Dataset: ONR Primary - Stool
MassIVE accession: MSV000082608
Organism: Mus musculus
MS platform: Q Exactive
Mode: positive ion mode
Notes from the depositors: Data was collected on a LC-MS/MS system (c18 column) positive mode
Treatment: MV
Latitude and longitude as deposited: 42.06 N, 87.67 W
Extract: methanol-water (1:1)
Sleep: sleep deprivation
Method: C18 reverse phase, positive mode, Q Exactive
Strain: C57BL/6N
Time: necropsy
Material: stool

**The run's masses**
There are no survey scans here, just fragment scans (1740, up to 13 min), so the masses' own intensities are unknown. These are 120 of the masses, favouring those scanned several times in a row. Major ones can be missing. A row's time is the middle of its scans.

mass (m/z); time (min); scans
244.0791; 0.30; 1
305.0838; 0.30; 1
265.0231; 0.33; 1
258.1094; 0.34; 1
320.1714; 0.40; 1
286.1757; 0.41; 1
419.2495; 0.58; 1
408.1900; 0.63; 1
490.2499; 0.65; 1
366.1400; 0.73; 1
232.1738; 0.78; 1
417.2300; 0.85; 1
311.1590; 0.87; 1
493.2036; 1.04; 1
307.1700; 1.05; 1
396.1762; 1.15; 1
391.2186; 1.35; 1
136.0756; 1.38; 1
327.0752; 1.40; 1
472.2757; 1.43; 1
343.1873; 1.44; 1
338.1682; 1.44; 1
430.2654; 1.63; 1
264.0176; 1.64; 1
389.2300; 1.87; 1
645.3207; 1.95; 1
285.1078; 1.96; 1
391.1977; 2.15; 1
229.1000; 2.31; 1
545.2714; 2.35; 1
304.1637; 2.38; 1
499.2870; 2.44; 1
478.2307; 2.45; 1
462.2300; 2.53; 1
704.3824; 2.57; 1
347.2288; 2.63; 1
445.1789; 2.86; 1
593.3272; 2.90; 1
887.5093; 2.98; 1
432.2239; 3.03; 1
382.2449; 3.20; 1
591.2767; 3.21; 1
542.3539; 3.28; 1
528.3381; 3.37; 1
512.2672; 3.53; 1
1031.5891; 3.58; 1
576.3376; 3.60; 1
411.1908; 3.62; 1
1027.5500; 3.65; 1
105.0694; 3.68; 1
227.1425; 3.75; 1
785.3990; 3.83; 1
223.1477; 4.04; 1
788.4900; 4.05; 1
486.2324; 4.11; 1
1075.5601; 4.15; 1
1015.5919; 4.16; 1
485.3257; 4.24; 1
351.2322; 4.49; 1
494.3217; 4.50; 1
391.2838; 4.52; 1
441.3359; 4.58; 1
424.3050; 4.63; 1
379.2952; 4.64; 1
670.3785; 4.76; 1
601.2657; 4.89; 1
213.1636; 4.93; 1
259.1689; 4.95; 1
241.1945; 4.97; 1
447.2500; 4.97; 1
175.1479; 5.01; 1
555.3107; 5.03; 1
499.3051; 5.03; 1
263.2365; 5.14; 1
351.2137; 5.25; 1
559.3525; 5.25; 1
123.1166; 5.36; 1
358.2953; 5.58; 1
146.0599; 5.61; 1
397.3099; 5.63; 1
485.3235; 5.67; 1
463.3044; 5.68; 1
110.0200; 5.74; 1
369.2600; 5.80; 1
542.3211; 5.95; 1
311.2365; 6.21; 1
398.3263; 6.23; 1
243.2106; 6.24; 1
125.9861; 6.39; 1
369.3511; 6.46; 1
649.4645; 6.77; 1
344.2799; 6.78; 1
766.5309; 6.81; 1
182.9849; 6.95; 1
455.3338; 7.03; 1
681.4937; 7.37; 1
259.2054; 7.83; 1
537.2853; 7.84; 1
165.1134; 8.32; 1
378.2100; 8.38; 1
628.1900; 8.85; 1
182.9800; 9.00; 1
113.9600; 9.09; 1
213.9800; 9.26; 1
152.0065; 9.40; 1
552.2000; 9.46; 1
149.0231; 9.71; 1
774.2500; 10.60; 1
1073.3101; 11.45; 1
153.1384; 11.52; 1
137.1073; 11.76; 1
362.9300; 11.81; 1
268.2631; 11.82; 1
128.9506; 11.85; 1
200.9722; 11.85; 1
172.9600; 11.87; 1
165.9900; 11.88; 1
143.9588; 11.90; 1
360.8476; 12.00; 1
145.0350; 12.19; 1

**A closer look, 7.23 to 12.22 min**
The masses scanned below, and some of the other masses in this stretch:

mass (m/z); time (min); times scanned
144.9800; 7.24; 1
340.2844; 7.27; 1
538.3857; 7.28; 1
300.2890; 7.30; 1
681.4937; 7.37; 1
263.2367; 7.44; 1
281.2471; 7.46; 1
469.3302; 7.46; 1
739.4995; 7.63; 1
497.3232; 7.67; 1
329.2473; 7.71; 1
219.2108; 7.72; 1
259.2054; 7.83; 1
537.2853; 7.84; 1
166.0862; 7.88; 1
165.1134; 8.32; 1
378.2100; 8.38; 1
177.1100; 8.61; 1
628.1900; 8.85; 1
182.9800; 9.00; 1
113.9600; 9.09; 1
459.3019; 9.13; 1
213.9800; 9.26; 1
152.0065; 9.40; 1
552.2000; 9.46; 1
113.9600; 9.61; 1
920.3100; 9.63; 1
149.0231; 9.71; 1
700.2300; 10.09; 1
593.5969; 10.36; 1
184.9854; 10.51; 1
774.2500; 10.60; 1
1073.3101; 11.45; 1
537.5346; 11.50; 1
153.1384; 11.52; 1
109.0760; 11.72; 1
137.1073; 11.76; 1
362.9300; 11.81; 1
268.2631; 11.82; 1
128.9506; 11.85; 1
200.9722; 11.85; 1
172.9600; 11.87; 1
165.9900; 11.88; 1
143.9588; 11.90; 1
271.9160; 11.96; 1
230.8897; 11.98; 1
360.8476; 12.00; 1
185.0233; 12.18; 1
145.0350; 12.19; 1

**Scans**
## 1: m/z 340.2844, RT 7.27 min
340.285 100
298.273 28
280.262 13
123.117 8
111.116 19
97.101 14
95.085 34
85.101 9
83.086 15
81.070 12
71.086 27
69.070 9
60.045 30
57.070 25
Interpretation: Composition C20H38NO3+; not identified further.
Assigned peaks: m/z 57.070 C4H9+ | m/z 60.045 C2H6NO+ | m/z 69.070 C5H9+ | m/z 71.086 C5H11+ | m/z 81.070 C6H9+ | m/z 83.086 C6H11+ | m/z 85.101 C6H13+ | m/z 95.085 C7H11+ | m/z 97.101 C7H13+ | m/z 111.116 C8H15+ | m/z 123.117 C9H15+ | m/z 280.262 C18H34NO+ (loss of C2H4O2) | m/z 298.273 C18H36NO2+ (loss of C2H2O) | m/z 340.285 precursor

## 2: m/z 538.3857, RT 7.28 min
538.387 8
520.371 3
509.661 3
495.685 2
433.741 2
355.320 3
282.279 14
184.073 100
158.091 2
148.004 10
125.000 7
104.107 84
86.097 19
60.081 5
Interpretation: Level 3: LPC 19:0 | C27H56NO7P | [M+H]+. The spectrum gives chain length, not branching or attachment site.
Assigned peaks: m/z 60.081 C3H10N+ | m/z 86.097 C5H12N+ | m/z 104.107 C5H14NO+ | m/z 125.000 C2H6O4P+ | m/z 184.073 C5H15NO4P+ | m/z 282.279 C18H36NO+ | m/z 538.387 precursor

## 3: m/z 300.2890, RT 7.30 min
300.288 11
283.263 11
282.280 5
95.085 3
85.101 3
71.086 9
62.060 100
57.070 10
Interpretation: Neutral formula C18H37NO2 ([M+H]+); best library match Palmitoylethanolamide, SMILES CCCCCCCCCCCCCCCC(=O)NCCO. Chain, branch and double-bond positions are not determined.
Assigned peaks: m/z 57.070 C4H9+ | m/z 62.060 C2H8NO+ | m/z 71.086 C5H11+ | m/z 85.101 C6H13+ | m/z 95.085 C7H11+ | m/z 282.280 C18H36NO+ (loss of H2O) | m/z 283.263 C18H35O2+ (loss of NH3) | m/z 300.288 precursor

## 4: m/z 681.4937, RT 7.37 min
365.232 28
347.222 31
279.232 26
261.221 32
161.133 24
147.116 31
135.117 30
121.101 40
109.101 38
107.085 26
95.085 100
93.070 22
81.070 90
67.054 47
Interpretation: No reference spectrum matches. Ranked ion formulas (unconfirmed): C39H69O9+ 0.79. The first would be C39H68O9 as [M+H]+. If C39H69O9+: assigned product ions: 365.232 C21H33O5+, 347.222 C21H31O4+, 279.232 C18H31O2+, 261.221 C18H29O+, 161.133 C12H17+, 147.116 C11H15+, 135.117 C10H15+, 121.101 C9H13+, 109.101 C8H13+, 107.085 C8H11+, 95.085 C7H11+, 93.070 C7H9+, 81.070 C6H9+, 67.054 C5H7+.

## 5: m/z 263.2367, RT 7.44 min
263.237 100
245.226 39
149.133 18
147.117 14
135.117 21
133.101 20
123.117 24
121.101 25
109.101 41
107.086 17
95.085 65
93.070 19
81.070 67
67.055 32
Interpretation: Composition C18H31O+; not identified further. Likely class: Fatty Acyls.
Assigned peaks: m/z 67.055 C5H7+ | m/z 81.070 C6H9+ | m/z 93.070 C7H9+ | m/z 95.085 C7H11+ | m/z 107.086 C8H11+ | m/z 109.101 C8H13+ | m/z 121.101 C9H13+ | m/z 123.117 C9H15+ | m/z 133.101 C10H13+ | m/z 135.117 C10H15+ | m/z 147.117 C11H15+ | m/z 149.133 C11H17+ | m/z 245.226 C18H29+ (loss of H2O) | m/z 263.237 precursor

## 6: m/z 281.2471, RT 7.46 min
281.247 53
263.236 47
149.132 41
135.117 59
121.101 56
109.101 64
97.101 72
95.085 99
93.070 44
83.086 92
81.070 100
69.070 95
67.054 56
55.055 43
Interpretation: Composition C18H33O2+; not identified further. Likely class: Fatty Acyls.
Assigned peaks: m/z 55.055 C4H7+ | m/z 67.054 C5H7+ | m/z 69.070 C5H9+ | m/z 81.070 C6H9+ | m/z 83.086 C6H11+ | m/z 93.070 C7H9+ | m/z 95.085 C7H11+ | m/z 97.101 C7H13+ | m/z 109.101 C8H13+ | m/z 121.101 C9H13+ | m/z 135.117 C10H15+ | m/z 149.132 C11H17+ | m/z 263.236 C18H31O+ (loss of H2O) | m/z 281.247 precursor

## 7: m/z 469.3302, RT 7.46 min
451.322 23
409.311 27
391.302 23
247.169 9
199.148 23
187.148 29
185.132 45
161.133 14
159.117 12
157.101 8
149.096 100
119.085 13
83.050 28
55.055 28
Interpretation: Composition C30H45O4+; not identified further.
Assigned peaks: m/z 55.055 C4H7+ | m/z 83.050 C5H7O+ | m/z 119.085 C9H11+ | m/z 149.096 C10H13O+ | m/z 157.101 C12H13+ | m/z 159.117 C12H15+ | m/z 185.132 C14H17+ | m/z 187.148 C14H19+ | m/z 199.148 C15H19+ | m/z 247.169 C16H23O2+ | m/z 409.311 C28H41O2+ (loss of C2H4O2) | m/z 451.322 C30H43O3+ (loss of H2O)

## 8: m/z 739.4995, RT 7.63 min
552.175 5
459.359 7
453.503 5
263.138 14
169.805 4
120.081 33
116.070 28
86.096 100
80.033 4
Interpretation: C42H67N4O7+; most likely C42H66N4O7 as [M+H]+. No structure assigned. Likely class: Carboxylic acids and derivatives.
Ranked candidates for C42H66N4O7 [M+H]+: CCCCCC=CCC=CCCCCCCCC(=O)NC(C(=O)NC(C(=O)NC(Cc1ccccc1)C(=O)N1CCCC1C(=O)O)C(C)CC)C(C)O (in silico) 0.18 | other 0.82
Assigned peaks: m/z 86.096 C5H12N+ | m/z 116.070 C5H10NO2+ | m/z 120.081 C8H10N+ | m/z 263.138 C14H19N2O3+ | m/z 459.359 C28H47N2O3+

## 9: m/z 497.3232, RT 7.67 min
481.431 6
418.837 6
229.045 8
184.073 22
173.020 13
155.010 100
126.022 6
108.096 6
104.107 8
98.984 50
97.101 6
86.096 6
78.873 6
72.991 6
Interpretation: Likely the lipid LPG O-18:1 (C24H49O8P, [M+H]+).
Assigned peaks: m/z 72.991 C2HO3+ | m/z 97.101 C7H13+ | m/z 98.984 H4O4P+ | m/z 155.010 C3H8O5P+ | m/z 173.020 C3H10O6P+

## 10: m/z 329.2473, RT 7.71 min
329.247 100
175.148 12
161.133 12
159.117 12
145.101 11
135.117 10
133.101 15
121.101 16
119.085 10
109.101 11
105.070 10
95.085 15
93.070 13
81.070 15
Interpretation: Composition C22H33O2+; not identified further.
Assigned peaks: m/z 81.070 C6H9+ | m/z 93.070 C7H9+ | m/z 95.085 C7H11+ | m/z 105.070 C8H9+ | m/z 109.101 C8H13+ | m/z 119.085 C9H11+ | m/z 121.101 C9H13+ | m/z 133.101 C10H13+ | m/z 135.117 C10H15+ | m/z 145.101 C11H13+ | m/z 159.117 C12H15+ | m/z 161.133 C12H17+ | m/z 175.148 C13H19+ | m/z 329.247 precursor

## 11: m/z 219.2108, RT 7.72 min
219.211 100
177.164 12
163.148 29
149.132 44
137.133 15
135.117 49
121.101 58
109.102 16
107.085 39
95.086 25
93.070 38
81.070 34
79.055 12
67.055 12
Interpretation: Composition C16H27+; not identified further.
Assigned peaks: m/z 67.055 C5H7+ | m/z 79.055 C6H7+ | m/z 81.070 C6H9+ | m/z 93.070 C7H9+ | m/z 95.086 C7H11+ | m/z 107.085 C8H11+ | m/z 109.102 C8H13+ | m/z 121.101 C9H13+ (loss of C7H14) | m/z 135.117 C10H15+ (loss of C6H12) | m/z 137.133 C10H17+ (loss of C6H10) | m/z 149.132 C11H17+ (loss of C5H10) | m/z 163.148 C12H19+ (loss of C4H8) | m/z 177.164 C13H21+ (loss of C3H6) | m/z 219.211 precursor

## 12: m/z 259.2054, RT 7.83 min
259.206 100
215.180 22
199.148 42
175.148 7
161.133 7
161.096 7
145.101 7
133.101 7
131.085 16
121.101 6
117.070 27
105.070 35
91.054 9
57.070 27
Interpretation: Composition C18H27O+; not identified further.
Assigned peaks: m/z 57.070 C4H9+ | m/z 91.054 C7H7+ | m/z 105.070 C8H9+ | m/z 117.070 C9H9+ | m/z 121.101 C9H13+ | m/z 131.085 C10H11+ | m/z 133.101 C10H13+ | m/z 145.101 C11H13+ | m/z 161.096 C11H13O+ (loss of C7H14) | m/z 161.133 C12H17+ (loss of C6H10O) | m/z 175.148 C13H19+ (loss of C5H8O) | m/z 199.148 C15H19+ (loss of C3H8O) | m/z 215.180 C16H23+ (loss of C2H4O) | m/z 259.206 precursor

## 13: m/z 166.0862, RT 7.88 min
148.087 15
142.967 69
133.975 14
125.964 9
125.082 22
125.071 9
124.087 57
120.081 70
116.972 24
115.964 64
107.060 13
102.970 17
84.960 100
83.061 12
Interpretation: Likely Phenylalanine, NC(Cc1ccccc1)C(=O)O (C9H11NO2, [M+H]+). Some main peaks are unassigned, so the spectrum may be mixed.

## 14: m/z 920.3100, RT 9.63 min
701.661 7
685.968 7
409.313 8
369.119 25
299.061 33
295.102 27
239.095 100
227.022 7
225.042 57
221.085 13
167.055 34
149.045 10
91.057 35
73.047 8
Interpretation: Likely siloxane background ion.

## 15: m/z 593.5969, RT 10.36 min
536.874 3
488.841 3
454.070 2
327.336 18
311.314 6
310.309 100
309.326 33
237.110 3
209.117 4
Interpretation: C38H77N2O2+; most likely C38H76N2O2 as [M+H]+. No structure assigned. Likely class: Fatty Acyls.
Ranked candidates for C38H76N2O2 [M+H]+: CCCCCCCCCCCCCCCCCC(=O)NCCNC(=O)CCCCCCCCCCCCCCCCC 0.59 | other 0.41
Assigned peaks: m/z 309.326 C20H41N2+ | m/z 310.309 C20H40NO+ | m/z 327.336 C20H43N2O+

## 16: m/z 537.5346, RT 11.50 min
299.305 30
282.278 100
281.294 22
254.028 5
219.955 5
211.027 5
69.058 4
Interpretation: C34H69N2O2+; most likely C34H68N2O2 as [M+H]+. No structure assigned. Likely class: Fatty Acyls.
Ranked candidates for C34H68N2O2 [M+H]+: N-[2-(hexadecanoylamino)ethyl]hexadecanamide, CCCCCCCCCCCCCCCC(=O)NCCNC(=O)CCCCCCCCCCCCCCC 0.56 | 2-hexyl-N-[2-(2-hexyldecanoylamino)ethyl]decanamide, CCCCCCCCC(CCCCCC)C(=O)NCCNC(=O)C(CCCCCC)CCCCCCCC 0.04 | other 0.40
Assigned peaks: m/z 281.294 C18H37N2+ | m/z 282.278 C18H36NO+ | m/z 299.305 C18H39N2O+

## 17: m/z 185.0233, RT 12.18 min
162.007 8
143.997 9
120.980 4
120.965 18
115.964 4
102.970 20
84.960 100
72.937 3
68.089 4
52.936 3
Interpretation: Likely inorganic or metal-containing ion.

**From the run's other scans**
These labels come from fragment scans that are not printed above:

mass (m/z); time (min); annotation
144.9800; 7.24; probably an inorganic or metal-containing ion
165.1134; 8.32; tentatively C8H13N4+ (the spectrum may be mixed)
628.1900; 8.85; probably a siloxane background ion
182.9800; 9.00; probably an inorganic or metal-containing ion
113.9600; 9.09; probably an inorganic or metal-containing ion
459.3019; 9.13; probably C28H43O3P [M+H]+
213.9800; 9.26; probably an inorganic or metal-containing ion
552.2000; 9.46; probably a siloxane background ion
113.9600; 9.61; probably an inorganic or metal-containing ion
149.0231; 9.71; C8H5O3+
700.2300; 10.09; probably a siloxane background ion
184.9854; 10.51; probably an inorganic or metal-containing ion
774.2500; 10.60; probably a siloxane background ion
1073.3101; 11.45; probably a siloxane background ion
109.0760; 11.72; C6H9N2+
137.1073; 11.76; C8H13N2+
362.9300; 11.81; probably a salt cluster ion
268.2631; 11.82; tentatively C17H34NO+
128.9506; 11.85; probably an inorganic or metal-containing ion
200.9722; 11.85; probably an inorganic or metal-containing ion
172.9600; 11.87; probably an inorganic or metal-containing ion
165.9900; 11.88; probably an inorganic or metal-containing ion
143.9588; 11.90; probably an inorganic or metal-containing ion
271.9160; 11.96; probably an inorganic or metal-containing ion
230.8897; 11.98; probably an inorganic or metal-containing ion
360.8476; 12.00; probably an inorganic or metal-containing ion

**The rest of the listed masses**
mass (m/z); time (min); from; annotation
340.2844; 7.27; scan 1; C20H38NO3+
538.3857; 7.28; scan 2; LPC 19:0, C27H56NO7P [M+H]+
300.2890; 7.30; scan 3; putatively Palmitoylethanolamide or an isomer, C18H37NO2 [M+H]+
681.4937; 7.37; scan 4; no label
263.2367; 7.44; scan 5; C18H31O+
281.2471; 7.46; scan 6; C18H33O2+
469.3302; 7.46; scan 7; C30H45O4+
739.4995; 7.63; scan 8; probably C42H66N4O7 [M+H]+
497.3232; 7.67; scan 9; likely LPG O-18:1, C24H49O8P [M+H]+
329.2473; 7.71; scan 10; C22H33O2+
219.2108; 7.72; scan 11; C16H27+
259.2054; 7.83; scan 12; C18H27O+
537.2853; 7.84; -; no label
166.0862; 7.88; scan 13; likely Phenylalanine, C9H11NO2 [M+H]+ (the spectrum may be mixed)
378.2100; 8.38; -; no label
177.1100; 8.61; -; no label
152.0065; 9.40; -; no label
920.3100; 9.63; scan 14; probably a siloxane background ion
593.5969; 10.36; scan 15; probably C38H76N2O2 [M+H]+
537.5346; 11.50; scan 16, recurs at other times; probably C34H68N2O2 [M+H]+ (perhaps background, or a peak's tail)
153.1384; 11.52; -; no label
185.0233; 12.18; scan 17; probably an inorganic or metal-containing ion
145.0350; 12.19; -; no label